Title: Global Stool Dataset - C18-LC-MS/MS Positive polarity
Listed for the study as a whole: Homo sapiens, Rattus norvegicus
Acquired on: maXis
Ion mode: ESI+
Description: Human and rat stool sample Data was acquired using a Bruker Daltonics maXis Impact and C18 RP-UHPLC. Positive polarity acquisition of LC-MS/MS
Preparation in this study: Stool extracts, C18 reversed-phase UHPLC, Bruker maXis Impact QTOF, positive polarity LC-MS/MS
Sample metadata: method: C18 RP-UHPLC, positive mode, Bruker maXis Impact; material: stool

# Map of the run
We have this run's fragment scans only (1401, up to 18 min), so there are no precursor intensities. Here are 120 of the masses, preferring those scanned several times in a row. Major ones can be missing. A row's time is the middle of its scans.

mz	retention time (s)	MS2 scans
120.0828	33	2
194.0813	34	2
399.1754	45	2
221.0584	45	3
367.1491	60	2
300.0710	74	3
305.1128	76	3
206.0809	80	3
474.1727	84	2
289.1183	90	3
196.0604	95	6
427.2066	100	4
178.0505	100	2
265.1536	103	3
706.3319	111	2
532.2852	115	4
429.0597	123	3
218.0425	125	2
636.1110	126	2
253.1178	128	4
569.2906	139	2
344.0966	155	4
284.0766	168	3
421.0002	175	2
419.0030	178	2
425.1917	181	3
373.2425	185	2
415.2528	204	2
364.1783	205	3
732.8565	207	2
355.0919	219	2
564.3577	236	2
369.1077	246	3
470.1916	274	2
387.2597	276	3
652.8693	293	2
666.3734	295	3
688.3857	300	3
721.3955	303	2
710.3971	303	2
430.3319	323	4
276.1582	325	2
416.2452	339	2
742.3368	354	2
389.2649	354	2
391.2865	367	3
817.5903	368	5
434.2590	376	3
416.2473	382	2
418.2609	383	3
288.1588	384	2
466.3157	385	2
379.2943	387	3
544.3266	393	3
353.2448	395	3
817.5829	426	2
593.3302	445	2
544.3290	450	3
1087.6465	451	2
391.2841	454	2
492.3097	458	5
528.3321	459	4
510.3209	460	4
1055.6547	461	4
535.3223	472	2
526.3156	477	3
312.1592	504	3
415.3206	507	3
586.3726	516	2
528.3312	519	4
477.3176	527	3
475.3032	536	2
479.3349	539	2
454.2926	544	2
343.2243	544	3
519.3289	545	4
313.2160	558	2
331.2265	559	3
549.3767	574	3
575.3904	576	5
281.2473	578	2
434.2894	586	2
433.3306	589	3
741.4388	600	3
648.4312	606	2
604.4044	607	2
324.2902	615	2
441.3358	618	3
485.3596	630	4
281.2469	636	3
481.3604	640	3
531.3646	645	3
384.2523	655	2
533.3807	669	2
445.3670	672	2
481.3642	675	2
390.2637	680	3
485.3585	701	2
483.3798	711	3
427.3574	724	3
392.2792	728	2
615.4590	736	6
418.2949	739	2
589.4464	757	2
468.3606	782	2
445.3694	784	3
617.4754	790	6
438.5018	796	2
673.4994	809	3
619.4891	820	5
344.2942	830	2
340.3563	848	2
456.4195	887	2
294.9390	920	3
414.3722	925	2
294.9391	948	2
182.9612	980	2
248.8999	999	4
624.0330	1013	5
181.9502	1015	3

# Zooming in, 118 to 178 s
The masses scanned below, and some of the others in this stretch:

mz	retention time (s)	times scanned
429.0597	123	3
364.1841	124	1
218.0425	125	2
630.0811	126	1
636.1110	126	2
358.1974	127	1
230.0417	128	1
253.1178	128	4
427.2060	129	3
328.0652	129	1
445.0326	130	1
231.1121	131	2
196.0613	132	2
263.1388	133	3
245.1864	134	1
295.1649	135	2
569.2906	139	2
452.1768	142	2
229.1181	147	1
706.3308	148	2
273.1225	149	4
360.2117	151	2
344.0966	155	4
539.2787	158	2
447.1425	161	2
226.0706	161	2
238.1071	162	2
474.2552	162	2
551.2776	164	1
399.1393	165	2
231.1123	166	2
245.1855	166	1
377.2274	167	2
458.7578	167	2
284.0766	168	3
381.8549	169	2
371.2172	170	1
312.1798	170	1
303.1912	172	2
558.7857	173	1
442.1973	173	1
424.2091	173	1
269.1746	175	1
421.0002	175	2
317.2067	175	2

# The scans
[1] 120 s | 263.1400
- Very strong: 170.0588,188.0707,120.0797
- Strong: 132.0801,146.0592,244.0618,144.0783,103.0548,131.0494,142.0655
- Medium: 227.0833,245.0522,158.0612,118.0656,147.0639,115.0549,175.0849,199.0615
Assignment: Best ion formula, uncertain: C14H19N2O3+. (p = 0.69).
Peak assignments:
  103.0548: C8H7+
  115.0549: C9H7+
  118.0656: C8H8N+
  120.0797: C8H10N+
  131.0494: C9H7O+
  132.0801: C9H10N+
  142.0655: C10H8N+
  146.0592: C9H8NO+
  170.0588: C11H8NO+
  175.0849: C10H11N2O+ (loss of C4H8O2)
  188.0707: C11H10NO2+ (loss of C3H9NO)

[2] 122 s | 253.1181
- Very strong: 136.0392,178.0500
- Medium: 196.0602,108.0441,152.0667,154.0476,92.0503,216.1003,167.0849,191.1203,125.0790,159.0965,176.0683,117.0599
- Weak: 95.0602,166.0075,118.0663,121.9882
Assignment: Ion C12H17N2O4+, likely [M+H]+ of C12H16N2O4; structure open. (p = 0.93).
Peak assignments:
  92.0503: C6H6N+
  95.0602: C5H7N2+
  108.0441: C6H6NO+
  136.0392: C7H6NO2+
  178.0500: C9H8NO3+ (loss of C3H9NO)
  196.0602: C9H10NO4+ (loss of C3H7N)

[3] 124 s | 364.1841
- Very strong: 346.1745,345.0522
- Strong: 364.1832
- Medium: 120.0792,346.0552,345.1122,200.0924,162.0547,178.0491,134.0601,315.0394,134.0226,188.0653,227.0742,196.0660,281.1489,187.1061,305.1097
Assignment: Losses from the precursor: H2O to 346.1745, C3H9N to 305.1097.

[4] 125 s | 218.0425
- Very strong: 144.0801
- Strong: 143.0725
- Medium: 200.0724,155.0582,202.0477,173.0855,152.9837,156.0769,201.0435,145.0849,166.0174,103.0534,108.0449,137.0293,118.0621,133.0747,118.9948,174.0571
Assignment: Ion formula C9H9NNaO4+; adduct and structure open. Another ion of the same compound would help confirm this. Much of the strong signal is not assigned to this ion.

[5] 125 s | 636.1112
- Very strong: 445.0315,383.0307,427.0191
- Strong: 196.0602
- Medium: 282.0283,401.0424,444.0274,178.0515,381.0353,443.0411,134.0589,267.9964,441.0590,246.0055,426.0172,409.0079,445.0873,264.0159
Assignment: Ranked ion formulas (unconfirmed): C20H30NO20S+, score 0.09.

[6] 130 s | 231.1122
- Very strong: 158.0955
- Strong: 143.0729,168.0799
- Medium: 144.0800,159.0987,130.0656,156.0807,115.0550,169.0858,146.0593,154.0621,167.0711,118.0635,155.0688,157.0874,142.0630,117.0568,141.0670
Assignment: C13H14N2O2, [M+H]+: Tetrahydroharman-3-carboxylic acid or an isomer (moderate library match). CC1NC(C(=O)O)Cc2c1[nH]c1ccccc21. Compound class: Alkaloids and derivatives / Harmala alkaloids.
Peak assignments:
  115.0550: C9H7+
  118.0635: C8H8N+
  130.0656: C9H8N+
  144.0800: C10H10N+ (loss of C3H5NO2)
  146.0593: C9H8NO+ (loss of C4H7NO)
  156.0807: C11H10N+ (loss of C2H5NO2)
  158.0955: C11H12N+ (loss of C2H3NO2)
  168.0799: C12H10N+ (loss of CH5NO2)

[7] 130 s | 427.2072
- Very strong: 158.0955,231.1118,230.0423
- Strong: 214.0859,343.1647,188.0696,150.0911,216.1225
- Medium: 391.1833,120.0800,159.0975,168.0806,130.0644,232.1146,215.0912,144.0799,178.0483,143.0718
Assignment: Ion C20H31N2O8+, likely [M+H]+ of C20H30N2O8; structure open. A better scan would help confirm this. (p = 0.85).
Peak assignments:
  120.0800: C8H10N+
  130.0644: C9H8N+
  144.0799: C10H10N+
  150.0911: C9H12NO+
  158.0955: C11H12N+
  168.0806: C12H10N+
  178.0483: C9H8NO3+
  188.0696: C11H10NO2+
  214.0859: C13H12NO2+
  216.1225: C10H18NO4+
  230.0423: C12H8NO4+
  231.1118: C13H15N2O2+
  343.1647: C19H23N2O4+
  391.1833: C20H27N2O6+ (loss of 2 H2O)

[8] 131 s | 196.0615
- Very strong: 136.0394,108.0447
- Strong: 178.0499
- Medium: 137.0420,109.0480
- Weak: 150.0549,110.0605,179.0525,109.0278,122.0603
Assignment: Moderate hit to N-Acetyl Mesalazine, CC(=O)Nc1ccc(O)c(C(=O)O)c1; C9H9NO4 as [M+H]+. The formula is firmer than the structure. Compound class: Benzenoids > Benzene and substituted derivatives.
Peak assignments:
  108.0447: C6H6NO+ (loss of C3H4O3)
  110.0605: C6H8NO+ (loss of C3H2O3)
  136.0394: C7H6NO2+ (loss of C2H4O2)
  150.0549: C8H8NO2+ (loss of CH2O2)
  178.0499: C9H8NO3+ (loss of H2O)

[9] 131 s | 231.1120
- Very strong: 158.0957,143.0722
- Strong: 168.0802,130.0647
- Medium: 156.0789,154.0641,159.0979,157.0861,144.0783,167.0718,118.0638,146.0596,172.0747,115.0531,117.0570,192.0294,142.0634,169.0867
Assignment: Level 3: C13H14N2O2 | [M+H]+ | Tetrahydroharman-3-carboxylic acid or isomer | CC1NC(C(=O)O)Cc2c1[nH]c1ccccc21. (Harmala alkaloids).
Peak assignments:
  115.0531: C9H7+
  118.0638: C8H8N+
  130.0647: C9H8N+
  142.0634: C10H8N+ (loss of C3H7NO2)
  146.0596: C9H8NO+ (loss of C4H7NO)
  154.0641: C11H8N+ (loss of C2H7NO2)
  156.0789: C11H10N+ (loss of C2H5NO2)
  158.0957: C11H12N+ (loss of C2H3NO2)
  168.0802: C12H10N+ (loss of CH5NO2)

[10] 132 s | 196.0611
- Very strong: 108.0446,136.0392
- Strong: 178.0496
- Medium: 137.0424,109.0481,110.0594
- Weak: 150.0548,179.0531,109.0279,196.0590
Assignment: Tentative: N-Acetyl Mesalazine (C9H9NO4, [M+H]+), CC(=O)Nc1ccc(O)c(C(=O)O)c1, or a close isomer. Compound class: Benzenoids > Benzene and substituted derivatives.
Peak assignments:
  108.0446: C6H6NO+ (loss of C3H4O3)
  110.0594: C6H8NO+ (loss of C3H2O3)
  136.0392: C7H6NO2+ (loss of C2H4O2)
  150.0548: C8H8NO2+ (loss of CH2O2)
  178.0496: C9H8NO3+ (loss of H2O)
  196.0590: C9H10NO4+ (precursor)

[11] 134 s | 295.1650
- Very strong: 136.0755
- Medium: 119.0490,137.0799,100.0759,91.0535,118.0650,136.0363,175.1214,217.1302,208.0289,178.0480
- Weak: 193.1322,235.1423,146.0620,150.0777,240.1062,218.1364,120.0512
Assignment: Ion C15H23N2O4+, likely [M+H]+ of C15H22N2O4; structure open. (p = 0.98). Likely class: Carboxylic acids and derivatives.
Chance of each structure for C15H22N2O4 [M+H]+:
  2-(6-aminohexanoylamino)-3-(4-hydroxyphenyl)propanoic acid, NCCCCCC(=O)NC(Cc1ccc(O)cc1)C(=O)O, p=7%
  H-Tyr-Leu-OH, CC(C)CC(NC(=O)C(N)Cc1ccc(O)cc1)C(=O)O, p=6%
  H-Tyr-Ile-OH, CCC(C)C(NC(=O)C(N)Cc1ccc(O)cc1)C(=O)O, p=3%
  other, p=84%
Peak assignments:
  91.0535: C7H7+
  100.0759: C5H10NO+
  118.0650: C8H8N+
  119.0490: C8H7O+
  136.0755: C8H10NO+
  175.1214: C11H15N2+
  178.0480: C9H8NO3+
  193.1322: C11H17N2O+
  235.1423: C13H19N2O2+ (loss of C2H4O2)

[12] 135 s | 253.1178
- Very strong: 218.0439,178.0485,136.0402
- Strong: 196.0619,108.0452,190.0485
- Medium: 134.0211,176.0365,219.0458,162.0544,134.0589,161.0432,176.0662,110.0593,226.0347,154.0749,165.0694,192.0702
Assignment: Best ion formula, uncertain: C12H17N2O4+. (p = 0.76).
Peak assignments:
  108.0452: C6H6NO+
  110.0593: C6H8NO+
  134.0589: C8H8NO+
  136.0402: C7H6NO2+
  162.0544: C9H8NO2+ (loss of C3H9NO2)
  178.0485: C9H8NO3+ (loss of C3H9NO)
  190.0485: C10H8NO3+

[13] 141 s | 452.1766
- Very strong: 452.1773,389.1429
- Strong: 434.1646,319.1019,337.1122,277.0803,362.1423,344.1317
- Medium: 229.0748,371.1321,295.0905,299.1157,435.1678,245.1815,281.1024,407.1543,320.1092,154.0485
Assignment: Losses from the precursor: H2O to 434.1646, CH3NO to 407.1543. Ranked ion formulas (unconfirmed): C25H24F2N3O3+, score 0.25.

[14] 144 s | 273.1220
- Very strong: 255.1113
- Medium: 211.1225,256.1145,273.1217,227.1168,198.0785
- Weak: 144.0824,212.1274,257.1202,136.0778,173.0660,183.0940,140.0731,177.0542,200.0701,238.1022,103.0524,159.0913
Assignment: Best ion formula, uncertain: C15H17N2O3+. (p = 0.57).
Peak assignments:
  211.1225: C14H15N2+ (loss of CH2O3)
  227.1168: C14H15N2O+ (loss of CH2O2)
  255.1113: C15H15N2O2+ (loss of H2O)
  273.1217: C15H17N2O3+ (precursor)

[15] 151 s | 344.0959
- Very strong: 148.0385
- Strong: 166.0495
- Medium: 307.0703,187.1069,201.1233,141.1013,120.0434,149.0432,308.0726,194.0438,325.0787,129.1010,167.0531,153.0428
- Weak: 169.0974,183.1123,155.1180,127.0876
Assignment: Ion C14H18NO9+, likely [M+H]+ of C14H17NO9; structure open. (p = 0.94).
Peak assignments:
  120.0434: C7H6NO+
  148.0385: C8H6NO2+
  166.0495: C8H8NO3+
  194.0438: C9H8NO4+

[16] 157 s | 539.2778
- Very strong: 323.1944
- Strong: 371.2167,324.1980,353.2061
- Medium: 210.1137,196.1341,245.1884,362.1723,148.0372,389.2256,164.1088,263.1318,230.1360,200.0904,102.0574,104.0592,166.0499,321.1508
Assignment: Ranked ion formulas (unconfirmed): C27H43N2O7S+, score 0.14.

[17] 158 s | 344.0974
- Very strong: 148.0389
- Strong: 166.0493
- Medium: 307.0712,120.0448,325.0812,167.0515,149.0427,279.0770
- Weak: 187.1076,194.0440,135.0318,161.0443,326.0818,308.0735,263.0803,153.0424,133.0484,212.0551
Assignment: Ion C14H18NO9+, likely [M+H]+ of C14H17NO9; structure open. (p = 0.97).
Peak assignments:
  120.0448: C7H6NO+
  148.0389: C8H6NO2+
  161.0443: C6H9O5+
  166.0493: C8H8NO3+
  194.0440: C9H8NO4+

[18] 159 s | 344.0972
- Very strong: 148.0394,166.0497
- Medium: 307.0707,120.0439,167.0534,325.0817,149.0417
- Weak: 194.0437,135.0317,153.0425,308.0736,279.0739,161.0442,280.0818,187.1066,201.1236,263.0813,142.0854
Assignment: Ion C14H18NO9+, likely [M+H]+ of C14H17NO9; structure open. (p = 0.97).
Peak assignments:
  120.0439: C7H6NO+
  148.0394: C8H6NO2+
  166.0497: C8H8NO3+
  194.0437: C9H8NO4+

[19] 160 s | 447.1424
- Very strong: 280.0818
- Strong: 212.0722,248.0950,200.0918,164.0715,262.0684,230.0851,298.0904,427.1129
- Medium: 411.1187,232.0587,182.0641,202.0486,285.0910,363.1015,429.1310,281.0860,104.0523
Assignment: Losses from the precursor: H2O to 429.1310, 2 H2O to 411.1187, C6H10O5 to 285.0910. Ranked ion formulas (unconfirmed): C18H27N2O9S+, score 0.33.

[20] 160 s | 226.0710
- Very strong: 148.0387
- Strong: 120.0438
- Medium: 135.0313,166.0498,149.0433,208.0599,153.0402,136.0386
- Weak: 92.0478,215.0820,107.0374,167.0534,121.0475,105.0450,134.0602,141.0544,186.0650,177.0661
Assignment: Ion C10H12NO5+, likely [M+H]+ of C10H11NO5; structure open. (p = 0.97).
Chance of each structure for C10H11NO5 [M+H]+:
  O=C(O)CCNc1cc(C(=O)O)ccc1O (in silico), p=17%
  other, p=83%
Peak assignments:
  92.0478: C6H6N+
  120.0438: C7H6NO+
  136.0386: C7H6NO2+ (loss of C3H6O3)
  148.0387: C8H6NO2+ (loss of C2H6O3)
  166.0498: C8H8NO3+ (loss of C2H4O2)
  208.0599: C10H10NO4+ (loss of H2O)

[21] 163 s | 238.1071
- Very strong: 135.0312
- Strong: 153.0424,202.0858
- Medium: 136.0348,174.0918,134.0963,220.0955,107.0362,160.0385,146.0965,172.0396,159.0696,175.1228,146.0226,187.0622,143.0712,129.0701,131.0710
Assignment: Ion C12H16NO4+, likely [M+H]+ of C12H15NO4; structure open. (p = 0.95).
Peak assignments:
  129.0701: C10H9+
  131.0710: C6H11O3+
  134.0963: C9H12N+
  143.0712: C7H11O3+ (loss of C5H5NO)
  146.0965: C10H12N+ (loss of C2H4O4)
  160.0385: C9H6NO2+
  172.0396: C10H6NO2+
  174.0918: C11H12NO+ (loss of CH2O2 + H2O)
  202.0858: C12H12NO2+ (loss of 2 H2O)
  220.0955: C12H14NO3+ (loss of H2O)

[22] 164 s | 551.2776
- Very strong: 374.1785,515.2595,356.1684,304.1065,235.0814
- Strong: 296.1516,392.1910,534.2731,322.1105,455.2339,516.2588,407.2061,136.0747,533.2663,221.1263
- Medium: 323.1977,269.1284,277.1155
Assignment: Losses from the precursor: H2O to 533.2663. Ranked ion formulas (unconfirmed): C28H43N2O7S+, score 0.13.

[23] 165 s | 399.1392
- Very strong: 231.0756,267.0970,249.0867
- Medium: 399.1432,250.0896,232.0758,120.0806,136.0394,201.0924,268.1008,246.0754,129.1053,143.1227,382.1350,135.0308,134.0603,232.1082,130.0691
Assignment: Losses from the precursor: C5H8O4 to 267.0970. Small ions: 120.0806 C8H10N+.

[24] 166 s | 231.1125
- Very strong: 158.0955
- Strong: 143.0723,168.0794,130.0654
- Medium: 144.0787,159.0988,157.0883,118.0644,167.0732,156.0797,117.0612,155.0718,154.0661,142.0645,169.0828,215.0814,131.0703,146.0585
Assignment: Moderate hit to Tetrahydroharman-3-carboxylic acid, c1cccc2c3c([nH]c12)C(C)NC(C(=O)O)C3; C13H14N2O2 as [M+H]+. The formula is firmer than the structure. Class: Harmala alkaloids.
Peak assignments:
  118.0644: C8H8N+
  130.0654: C9H8N+
  142.0645: C10H8N+ (loss of C3H7NO2)
  146.0585: C9H8NO+ (loss of C4H7NO)
  156.0797: C11H10N+ (loss of C2H5NO2)
  158.0955: C11H12N+ (loss of C2H3NO2)
  168.0794: C12H10N+ (loss of CH5NO2)

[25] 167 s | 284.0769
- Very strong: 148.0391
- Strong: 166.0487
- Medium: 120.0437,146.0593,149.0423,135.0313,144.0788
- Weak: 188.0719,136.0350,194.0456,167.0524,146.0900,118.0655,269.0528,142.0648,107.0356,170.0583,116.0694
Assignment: Ion C12H14NO7+, likely [M+H]+ of C12H13NO7; structure open. (p = 0.95).
Peak assignments:
  120.0437: C7H6NO+
  146.0593: C9H8NO+
  148.0391: C8H6NO2+
  166.0487: C8H8NO3+

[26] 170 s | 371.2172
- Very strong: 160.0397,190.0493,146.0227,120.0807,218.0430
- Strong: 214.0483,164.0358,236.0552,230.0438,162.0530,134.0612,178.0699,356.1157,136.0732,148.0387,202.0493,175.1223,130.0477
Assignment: Small ions: 120.0807 C8H10N+.

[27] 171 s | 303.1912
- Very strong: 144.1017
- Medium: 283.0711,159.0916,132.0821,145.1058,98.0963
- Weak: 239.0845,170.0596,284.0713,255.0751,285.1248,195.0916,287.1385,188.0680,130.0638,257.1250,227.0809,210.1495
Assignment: Ion C14H27N2O5+, likely [M+H]+ of C14H26N2O5; structure open. (p = 0.81). Likely class: Carboxylic acids and derivatives.
Peak assignments:
  98.0963: C6H12N+
  144.1017: C7H14NO2+
  159.0916: C10H11N2+

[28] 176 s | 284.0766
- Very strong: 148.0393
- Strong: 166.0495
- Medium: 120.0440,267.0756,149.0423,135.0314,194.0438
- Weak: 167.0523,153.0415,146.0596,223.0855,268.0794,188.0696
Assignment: Ion C12H14NO7+, likely [M+H]+ of C12H13NO7; structure open. (p = 0.98).
Peak assignments:
  120.0440: C7H6NO+
  148.0393: C8H6NO2+
  166.0495: C8H8NO3+
  194.0438: C9H8NO4+ (loss of C3H6O3)

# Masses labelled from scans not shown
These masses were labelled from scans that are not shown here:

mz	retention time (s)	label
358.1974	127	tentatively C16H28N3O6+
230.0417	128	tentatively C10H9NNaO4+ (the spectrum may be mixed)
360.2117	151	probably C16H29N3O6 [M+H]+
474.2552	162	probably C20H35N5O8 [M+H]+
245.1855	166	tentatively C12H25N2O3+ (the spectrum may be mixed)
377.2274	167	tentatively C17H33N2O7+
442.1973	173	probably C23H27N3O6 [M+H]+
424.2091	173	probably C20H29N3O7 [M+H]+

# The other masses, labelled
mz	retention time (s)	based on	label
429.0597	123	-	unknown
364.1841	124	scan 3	unknown
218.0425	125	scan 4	probably C9H9NNaO4+ (the spectrum may be mixed)
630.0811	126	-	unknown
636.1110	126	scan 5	unknown
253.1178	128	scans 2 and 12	probably C12H16N2O4 [M+H]+
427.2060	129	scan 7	probably C20H30N2O8 [M+H]+
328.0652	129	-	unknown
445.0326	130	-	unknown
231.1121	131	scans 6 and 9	tentatively Tetrahydroharman-3-carboxylic acid or an isomer, C13H14N2O2 [M+H]+
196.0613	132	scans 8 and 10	tentatively N-Acetyl Mesalazine or an isomer, C9H9NO4 [M+H]+
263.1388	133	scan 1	tentatively C14H19N2O3+
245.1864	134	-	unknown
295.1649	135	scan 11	probably C15H22N2O4 [M+H]+
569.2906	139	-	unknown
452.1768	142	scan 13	unknown
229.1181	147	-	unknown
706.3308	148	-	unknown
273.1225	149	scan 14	tentatively C15H17N2O3+
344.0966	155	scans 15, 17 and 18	probably C14H17NO9 [M+H]+
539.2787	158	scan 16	unknown
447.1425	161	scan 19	unknown
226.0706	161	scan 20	probably C10H11NO5 [M+H]+
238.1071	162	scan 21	probably C12H15NO4 [M+H]+
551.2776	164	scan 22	unknown
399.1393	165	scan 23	unknown
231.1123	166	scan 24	tentatively Tetrahydroharman-3-carboxylic acid or an isomer, C13H14N2O2 [M+H]+
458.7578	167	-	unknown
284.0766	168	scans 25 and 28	probably C12H13NO7 [M+H]+
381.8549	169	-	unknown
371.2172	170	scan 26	unknown
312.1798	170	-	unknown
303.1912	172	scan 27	probably C14H26N2O5 [M+H]+
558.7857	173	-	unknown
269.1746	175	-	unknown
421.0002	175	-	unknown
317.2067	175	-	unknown